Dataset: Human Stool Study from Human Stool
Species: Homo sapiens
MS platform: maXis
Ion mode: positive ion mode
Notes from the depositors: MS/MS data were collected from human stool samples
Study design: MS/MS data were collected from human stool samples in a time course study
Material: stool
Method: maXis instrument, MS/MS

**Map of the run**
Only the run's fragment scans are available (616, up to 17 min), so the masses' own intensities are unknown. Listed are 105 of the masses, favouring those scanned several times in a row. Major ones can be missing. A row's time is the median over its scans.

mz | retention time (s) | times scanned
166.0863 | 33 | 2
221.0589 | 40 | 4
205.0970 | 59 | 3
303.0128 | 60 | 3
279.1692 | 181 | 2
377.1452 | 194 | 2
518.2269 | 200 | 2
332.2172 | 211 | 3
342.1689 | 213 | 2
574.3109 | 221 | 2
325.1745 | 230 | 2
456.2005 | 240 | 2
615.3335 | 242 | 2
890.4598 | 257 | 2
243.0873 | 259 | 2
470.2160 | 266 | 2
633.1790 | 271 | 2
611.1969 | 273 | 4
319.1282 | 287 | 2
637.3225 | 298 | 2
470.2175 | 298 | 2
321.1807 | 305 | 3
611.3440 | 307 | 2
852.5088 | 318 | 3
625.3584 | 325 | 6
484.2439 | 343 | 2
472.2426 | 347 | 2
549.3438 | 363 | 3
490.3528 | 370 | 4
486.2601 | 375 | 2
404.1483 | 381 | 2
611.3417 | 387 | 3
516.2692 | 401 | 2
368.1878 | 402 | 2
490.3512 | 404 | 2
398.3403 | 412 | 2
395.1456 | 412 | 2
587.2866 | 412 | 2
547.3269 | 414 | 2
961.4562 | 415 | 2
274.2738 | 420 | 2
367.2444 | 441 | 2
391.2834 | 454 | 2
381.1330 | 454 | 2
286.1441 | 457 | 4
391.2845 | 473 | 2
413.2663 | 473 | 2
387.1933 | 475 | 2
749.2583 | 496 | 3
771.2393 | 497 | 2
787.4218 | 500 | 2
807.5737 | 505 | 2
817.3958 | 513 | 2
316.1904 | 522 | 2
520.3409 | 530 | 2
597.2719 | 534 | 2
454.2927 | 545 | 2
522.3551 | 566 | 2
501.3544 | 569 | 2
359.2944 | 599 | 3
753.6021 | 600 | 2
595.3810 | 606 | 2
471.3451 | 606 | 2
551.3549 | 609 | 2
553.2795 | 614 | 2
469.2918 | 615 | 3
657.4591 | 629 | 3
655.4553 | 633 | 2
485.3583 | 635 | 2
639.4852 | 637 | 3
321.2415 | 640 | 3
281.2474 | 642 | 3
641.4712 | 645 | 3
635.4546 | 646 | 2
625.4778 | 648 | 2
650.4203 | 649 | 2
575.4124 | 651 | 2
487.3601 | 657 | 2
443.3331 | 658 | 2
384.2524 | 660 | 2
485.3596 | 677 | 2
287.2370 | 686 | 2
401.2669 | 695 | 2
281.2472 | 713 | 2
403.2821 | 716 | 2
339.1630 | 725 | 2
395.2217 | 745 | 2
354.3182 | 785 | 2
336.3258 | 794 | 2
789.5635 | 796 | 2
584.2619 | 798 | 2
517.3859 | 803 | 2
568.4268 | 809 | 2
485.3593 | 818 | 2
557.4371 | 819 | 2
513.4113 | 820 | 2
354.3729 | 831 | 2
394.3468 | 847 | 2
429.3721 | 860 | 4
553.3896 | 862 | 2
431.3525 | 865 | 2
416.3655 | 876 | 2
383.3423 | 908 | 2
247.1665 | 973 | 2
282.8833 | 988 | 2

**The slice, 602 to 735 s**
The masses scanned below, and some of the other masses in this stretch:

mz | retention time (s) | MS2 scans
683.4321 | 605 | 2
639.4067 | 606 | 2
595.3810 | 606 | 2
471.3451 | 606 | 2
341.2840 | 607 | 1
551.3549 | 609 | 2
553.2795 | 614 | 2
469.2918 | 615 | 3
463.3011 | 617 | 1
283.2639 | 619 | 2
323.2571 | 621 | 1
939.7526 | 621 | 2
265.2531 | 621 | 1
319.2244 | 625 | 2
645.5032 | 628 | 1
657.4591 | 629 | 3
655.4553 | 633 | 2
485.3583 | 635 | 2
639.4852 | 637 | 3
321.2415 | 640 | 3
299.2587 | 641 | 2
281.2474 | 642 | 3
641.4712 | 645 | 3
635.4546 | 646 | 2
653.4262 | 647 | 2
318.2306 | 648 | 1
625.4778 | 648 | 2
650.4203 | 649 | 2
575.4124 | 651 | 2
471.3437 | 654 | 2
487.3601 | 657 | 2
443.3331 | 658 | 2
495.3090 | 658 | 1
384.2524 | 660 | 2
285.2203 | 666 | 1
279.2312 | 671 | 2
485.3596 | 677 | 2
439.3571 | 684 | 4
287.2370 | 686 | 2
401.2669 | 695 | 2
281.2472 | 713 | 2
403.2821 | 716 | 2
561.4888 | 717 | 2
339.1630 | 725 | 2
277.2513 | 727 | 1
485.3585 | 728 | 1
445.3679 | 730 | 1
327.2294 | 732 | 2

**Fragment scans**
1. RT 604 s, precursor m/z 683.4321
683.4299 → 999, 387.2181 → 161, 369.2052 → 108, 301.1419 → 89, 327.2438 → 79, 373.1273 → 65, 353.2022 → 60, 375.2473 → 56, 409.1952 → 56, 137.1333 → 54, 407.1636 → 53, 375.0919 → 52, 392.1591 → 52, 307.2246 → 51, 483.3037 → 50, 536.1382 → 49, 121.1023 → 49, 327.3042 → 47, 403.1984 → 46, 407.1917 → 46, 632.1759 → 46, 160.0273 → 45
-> Fragments with one fitting formula: 137.1333 C10H17+, 121.1023 C9H13+. Formula: undetermined. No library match.

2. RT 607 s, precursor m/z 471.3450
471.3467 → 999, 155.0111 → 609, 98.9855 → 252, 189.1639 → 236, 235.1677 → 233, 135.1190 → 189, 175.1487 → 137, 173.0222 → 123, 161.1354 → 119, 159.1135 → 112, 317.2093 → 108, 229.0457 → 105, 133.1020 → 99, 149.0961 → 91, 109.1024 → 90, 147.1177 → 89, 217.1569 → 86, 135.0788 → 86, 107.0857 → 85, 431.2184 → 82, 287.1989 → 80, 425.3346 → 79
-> Peaks explained: 317.2093 C20H29O3+, 235.1677 C15H23O2+, 189.1639 C14H21+, 175.1487 C13H19+, 149.0961 C10H13O+, 133.1020 C10H13+. Ion formula C30H47O4+; adduct and structure open.
Candidates for C30H46O4 [M+H]+, with the chance of each: enoxolone, CC1(C(=O)O)CCC2(C)CCC3(C)C(=CC(=O)C4C5(C)CCC(O)C(C)(C)C5CCC43C)C2C1 (13%) | Dillenic acid B, CC1(C(=O)O)CCC2(C)CCC3(C)C(=CCC4C5(C)CC(=O)C(O)C(C)(C)C5CCC43C)C2C1 (9%) | CC1(OC=O)CCC2(C)CCC3(C)C(=CC(=O)C4C5(C)CCC(O)C(C)(C)C5CCC43C)C2C1 (5%) | not listed (73%)

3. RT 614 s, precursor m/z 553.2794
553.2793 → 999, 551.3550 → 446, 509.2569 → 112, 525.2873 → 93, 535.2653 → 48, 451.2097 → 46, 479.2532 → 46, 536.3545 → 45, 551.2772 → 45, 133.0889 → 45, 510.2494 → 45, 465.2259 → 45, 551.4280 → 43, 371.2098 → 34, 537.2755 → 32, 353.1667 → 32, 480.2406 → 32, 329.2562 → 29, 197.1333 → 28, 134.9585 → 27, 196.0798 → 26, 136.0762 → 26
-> Mass differences fit H2O to 535.2653, CO to 525.2873. Formula: undetermined. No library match.

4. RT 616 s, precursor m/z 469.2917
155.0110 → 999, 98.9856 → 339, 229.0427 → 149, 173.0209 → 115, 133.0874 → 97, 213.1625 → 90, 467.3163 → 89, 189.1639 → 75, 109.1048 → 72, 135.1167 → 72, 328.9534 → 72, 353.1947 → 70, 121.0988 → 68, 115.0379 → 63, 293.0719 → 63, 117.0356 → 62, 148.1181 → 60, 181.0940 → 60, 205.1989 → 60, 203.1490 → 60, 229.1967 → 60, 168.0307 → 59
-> Assigned ions: 213.1625 C16H21+, 189.1639 C14H21+, 173.0209 C3H10O6P+, 135.1167 C10H15+, 133.0874 C6H13O3+, 98.9856 H4O4P+. Tentatively the lipid LPG O-16:1 (C22H45O8P, [M+H]+).

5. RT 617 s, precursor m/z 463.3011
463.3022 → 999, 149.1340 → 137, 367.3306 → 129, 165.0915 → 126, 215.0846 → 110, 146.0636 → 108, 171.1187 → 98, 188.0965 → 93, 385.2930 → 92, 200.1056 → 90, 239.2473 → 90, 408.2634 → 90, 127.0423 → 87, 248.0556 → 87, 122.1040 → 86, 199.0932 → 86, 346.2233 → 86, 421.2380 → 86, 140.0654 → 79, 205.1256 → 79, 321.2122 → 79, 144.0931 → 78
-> Ion formula probably C27H43O6+. The call may need more than this one scan.

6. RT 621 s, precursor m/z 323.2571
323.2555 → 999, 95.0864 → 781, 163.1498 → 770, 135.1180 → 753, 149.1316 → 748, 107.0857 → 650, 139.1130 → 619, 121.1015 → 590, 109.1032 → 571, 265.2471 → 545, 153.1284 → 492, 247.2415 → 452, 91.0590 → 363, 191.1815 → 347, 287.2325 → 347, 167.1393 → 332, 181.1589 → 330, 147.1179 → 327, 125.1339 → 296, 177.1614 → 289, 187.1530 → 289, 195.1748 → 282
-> Assigned product ions: 163.1498 C12H19+, 135.1180 C10H15+, 95.0864 C7H11+. Ion formula C20H35O3+; adduct and structure open.

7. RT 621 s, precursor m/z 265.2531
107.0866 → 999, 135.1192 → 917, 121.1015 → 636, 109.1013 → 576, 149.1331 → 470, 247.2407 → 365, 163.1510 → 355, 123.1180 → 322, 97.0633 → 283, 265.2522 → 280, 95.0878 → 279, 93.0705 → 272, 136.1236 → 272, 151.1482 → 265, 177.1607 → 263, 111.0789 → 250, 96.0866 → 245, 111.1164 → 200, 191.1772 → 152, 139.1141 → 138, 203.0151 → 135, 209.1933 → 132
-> Mass differences fit H2O to 247.2407. Fragment formulas: 121.1015 C9H13+, 109.1013 C8H13+, 107.0866 C8H11+. Ion formula probably C18H33O+.

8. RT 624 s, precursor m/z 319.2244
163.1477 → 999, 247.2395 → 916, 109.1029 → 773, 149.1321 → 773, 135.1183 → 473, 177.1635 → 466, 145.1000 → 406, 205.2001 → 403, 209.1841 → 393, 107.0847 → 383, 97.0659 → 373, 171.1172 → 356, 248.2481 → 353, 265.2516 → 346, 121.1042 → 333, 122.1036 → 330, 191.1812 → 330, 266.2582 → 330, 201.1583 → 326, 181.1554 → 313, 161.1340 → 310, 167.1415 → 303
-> Ion formula probably C20H31O3+. This scan alone may not settle the call.

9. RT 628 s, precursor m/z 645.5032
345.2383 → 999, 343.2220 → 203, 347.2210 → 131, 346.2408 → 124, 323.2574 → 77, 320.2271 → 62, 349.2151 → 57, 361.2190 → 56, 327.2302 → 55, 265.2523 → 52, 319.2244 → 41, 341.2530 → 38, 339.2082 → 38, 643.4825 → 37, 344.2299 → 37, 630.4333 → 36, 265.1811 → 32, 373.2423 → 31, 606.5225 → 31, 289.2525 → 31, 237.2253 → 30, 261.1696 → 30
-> Formula candidates: C35H69N2O8+, score 0.09. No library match.

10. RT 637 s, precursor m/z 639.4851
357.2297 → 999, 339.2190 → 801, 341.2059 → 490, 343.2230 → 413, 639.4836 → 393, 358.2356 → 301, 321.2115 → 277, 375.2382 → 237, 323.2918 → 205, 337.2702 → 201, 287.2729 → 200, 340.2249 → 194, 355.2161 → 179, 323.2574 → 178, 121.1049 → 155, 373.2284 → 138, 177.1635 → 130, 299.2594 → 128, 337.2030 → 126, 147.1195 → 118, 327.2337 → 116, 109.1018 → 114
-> Fragments with one fitting formula: 109.1018 C8H13+. Formula: undetermined. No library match.

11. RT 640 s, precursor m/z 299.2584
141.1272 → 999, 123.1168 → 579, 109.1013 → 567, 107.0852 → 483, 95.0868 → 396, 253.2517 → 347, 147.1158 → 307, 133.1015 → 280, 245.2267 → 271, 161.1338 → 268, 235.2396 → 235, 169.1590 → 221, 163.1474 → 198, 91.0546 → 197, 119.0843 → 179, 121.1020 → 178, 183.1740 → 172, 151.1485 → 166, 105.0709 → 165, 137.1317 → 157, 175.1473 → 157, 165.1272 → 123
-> Mass differences fit CH2O2 to 253.2517, 3 H2O to 245.2267. Ion formula probably C18H35O3+. This scan alone may not settle the call.

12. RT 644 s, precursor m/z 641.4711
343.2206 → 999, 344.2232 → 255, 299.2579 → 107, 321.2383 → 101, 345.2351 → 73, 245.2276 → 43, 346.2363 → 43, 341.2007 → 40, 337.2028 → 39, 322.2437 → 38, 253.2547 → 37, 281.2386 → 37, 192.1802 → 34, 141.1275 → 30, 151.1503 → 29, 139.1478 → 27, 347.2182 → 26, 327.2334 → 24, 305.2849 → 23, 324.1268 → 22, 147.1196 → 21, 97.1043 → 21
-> Formula candidates: C35H65N2O8+, score 0.08. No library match.

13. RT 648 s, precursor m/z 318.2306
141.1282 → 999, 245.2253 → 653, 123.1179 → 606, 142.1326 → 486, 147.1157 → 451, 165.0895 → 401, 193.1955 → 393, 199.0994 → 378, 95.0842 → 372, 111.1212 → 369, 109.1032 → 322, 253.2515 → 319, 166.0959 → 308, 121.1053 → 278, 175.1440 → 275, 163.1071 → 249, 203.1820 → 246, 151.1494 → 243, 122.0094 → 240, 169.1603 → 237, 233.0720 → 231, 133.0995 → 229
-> Fragments with one fitting formula: 151.1494 C11H19+, 123.1179 C9H15+. Formula: undetermined. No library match.

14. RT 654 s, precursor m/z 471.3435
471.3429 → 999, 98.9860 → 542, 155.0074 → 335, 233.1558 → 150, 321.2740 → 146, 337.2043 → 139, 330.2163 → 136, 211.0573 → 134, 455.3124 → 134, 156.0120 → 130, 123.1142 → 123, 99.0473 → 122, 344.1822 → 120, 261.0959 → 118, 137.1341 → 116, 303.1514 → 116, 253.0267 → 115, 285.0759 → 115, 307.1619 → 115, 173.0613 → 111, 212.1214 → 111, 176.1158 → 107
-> Ion formula C30H47O4+; adduct and structure open. This scan alone may not settle the call. Some main peaks are unassigned, so the spectrum may be mixed.

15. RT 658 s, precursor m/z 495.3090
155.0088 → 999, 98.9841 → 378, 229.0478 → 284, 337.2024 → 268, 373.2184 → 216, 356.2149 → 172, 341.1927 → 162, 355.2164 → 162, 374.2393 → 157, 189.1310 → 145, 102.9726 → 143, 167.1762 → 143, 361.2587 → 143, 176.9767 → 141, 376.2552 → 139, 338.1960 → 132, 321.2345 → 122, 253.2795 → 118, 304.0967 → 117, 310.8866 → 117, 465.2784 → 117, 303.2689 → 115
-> Ion formula probably C24H48O8P+. This scan alone may not settle the call.

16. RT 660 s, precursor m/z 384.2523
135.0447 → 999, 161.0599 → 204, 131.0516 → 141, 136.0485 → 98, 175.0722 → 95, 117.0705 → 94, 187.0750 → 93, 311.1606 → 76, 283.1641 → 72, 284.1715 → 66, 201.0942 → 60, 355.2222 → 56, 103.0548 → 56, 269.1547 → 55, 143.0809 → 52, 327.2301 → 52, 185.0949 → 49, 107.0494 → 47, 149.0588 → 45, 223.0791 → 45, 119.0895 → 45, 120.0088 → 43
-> Fragments: 311.1606 C20H23O3+, 187.0750 C12H11O2+, 161.0599 C10H9O2+, 135.0447 C8H7O2+, 117.0705 C9H9+, 103.0548 C8H7+. [M+H]+ of C24H33NO3. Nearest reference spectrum guineensine, CC(C)CNC(=O)C=CC=CCCCCCCC=Cc1ccc2c(c1)OCO2; the fit is partial, so an isomer is as likely. Branching and double-bond position are not determined by this spectrum.

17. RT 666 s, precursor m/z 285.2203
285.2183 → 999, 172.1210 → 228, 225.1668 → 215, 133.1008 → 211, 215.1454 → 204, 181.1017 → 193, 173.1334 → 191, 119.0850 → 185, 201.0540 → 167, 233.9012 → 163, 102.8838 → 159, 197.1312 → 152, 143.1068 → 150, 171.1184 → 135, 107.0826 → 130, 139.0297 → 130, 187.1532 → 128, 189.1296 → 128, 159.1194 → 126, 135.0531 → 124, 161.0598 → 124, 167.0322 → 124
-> Fragments: 215.1454 C15H19O+, 173.1334 C13H17+, 133.1008 C10H13+, 119.0850 C9H11+. Ion formula probably C20H29O+. Some main peaks are unassigned, so the spectrum may be mixed.

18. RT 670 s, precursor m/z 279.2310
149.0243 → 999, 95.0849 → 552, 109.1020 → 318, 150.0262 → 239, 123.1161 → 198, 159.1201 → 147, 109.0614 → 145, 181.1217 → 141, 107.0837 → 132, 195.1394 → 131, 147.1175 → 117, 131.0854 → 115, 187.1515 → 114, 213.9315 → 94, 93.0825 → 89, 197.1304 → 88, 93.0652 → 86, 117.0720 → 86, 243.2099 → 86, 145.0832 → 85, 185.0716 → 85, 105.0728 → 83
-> Ion formula C18H31O2+; adduct and structure open. This scan alone may not settle the call.

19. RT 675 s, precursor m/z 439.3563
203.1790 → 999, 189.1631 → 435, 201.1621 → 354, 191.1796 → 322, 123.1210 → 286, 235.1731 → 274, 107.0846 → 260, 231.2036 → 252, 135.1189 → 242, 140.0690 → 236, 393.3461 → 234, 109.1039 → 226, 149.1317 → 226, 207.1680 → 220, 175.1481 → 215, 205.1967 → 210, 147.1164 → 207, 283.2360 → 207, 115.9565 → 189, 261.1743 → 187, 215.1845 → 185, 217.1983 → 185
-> Assigned product ions: 203.1790 C15H23+, 201.1621 C15H21+, 191.1796 C14H23+, 189.1631 C14H21+. Ion formula C30H47O2+; adduct and structure open. Some main peaks are unassigned, so the spectrum may be mixed.

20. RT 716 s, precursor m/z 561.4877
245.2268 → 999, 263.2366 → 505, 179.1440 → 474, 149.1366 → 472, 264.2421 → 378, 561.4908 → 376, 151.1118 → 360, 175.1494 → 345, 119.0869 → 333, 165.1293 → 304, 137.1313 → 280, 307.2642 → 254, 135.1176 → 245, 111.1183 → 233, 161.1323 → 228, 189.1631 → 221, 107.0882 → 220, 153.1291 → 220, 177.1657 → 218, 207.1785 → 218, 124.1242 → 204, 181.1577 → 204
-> Fragment formulas: 263.2366 C18H31O+, 245.2268 C18H29+, 179.1440 C12H19O+. Ion formula C36H65O4+; adduct and structure open. Class: Fatty Acyls.

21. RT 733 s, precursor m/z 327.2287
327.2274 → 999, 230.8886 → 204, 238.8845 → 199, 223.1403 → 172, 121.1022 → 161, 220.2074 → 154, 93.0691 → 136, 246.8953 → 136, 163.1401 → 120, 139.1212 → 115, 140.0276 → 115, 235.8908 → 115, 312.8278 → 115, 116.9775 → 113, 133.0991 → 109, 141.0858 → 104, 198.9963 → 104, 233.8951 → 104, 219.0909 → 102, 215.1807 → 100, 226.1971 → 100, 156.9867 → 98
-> Ion formula probably C20H32NaO2+. This scan alone may not settle the call. Some main peaks are unassigned, so the spectrum may be mixed.

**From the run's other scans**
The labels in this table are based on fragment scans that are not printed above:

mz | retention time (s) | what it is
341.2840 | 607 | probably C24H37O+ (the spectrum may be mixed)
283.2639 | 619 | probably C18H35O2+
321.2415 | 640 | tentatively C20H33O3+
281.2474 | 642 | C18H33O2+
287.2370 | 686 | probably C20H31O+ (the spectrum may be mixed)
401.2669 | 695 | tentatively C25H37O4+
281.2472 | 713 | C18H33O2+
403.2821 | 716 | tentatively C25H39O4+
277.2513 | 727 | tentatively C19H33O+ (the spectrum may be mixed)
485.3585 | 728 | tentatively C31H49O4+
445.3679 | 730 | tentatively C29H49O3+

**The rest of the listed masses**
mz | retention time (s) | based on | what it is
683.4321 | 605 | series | likely a PEG-type polymer or detergent, in a series with steps of C2H4O
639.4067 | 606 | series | likely a PEG-type polymer or detergent, in a series with steps of C2H4O
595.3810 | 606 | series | likely a PEG-type polymer or detergent, in a series with steps of C2H4O
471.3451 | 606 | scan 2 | C30H47O4+
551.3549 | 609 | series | likely a PEG-type polymer or detergent, in a series with steps of C2H4O
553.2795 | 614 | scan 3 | not assigned
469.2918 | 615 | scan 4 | tentatively LPG O-16:1, C22H45O8P [M+H]+
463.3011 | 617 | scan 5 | tentatively C27H43O6+, in a PEG-type series, so probably a contaminant
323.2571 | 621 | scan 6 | C20H35O3+
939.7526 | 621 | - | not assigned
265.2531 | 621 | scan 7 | tentatively C18H33O+
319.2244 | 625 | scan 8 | tentatively C20H31O3+
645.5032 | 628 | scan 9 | not assigned
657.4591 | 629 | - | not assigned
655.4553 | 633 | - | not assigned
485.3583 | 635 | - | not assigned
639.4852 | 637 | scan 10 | not assigned
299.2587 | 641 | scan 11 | tentatively C18H35O3+
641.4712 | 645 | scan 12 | not assigned
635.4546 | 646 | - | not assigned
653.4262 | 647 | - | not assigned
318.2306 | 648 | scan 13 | not assigned
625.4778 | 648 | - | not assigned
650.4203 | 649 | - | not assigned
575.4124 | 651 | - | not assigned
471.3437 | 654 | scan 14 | probably C30H47O4+ (the spectrum may be mixed)
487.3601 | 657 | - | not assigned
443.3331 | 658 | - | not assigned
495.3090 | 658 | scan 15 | tentatively C24H48O8P+
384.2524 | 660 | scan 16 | tentatively guineensine or an isomer, C24H33NO3 [M+H]+
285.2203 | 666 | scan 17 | tentatively C20H29O+ (the spectrum may be mixed)
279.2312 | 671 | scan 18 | probably C18H31O2+
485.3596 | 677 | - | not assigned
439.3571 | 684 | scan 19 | probably C30H47O2+ (the spectrum may be mixed)
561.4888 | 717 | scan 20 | C36H65O4+
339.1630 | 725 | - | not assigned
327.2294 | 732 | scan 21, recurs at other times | tentatively C20H32NaO2+ (the spectrum may be mixed) (perhaps background, or a peak's tail)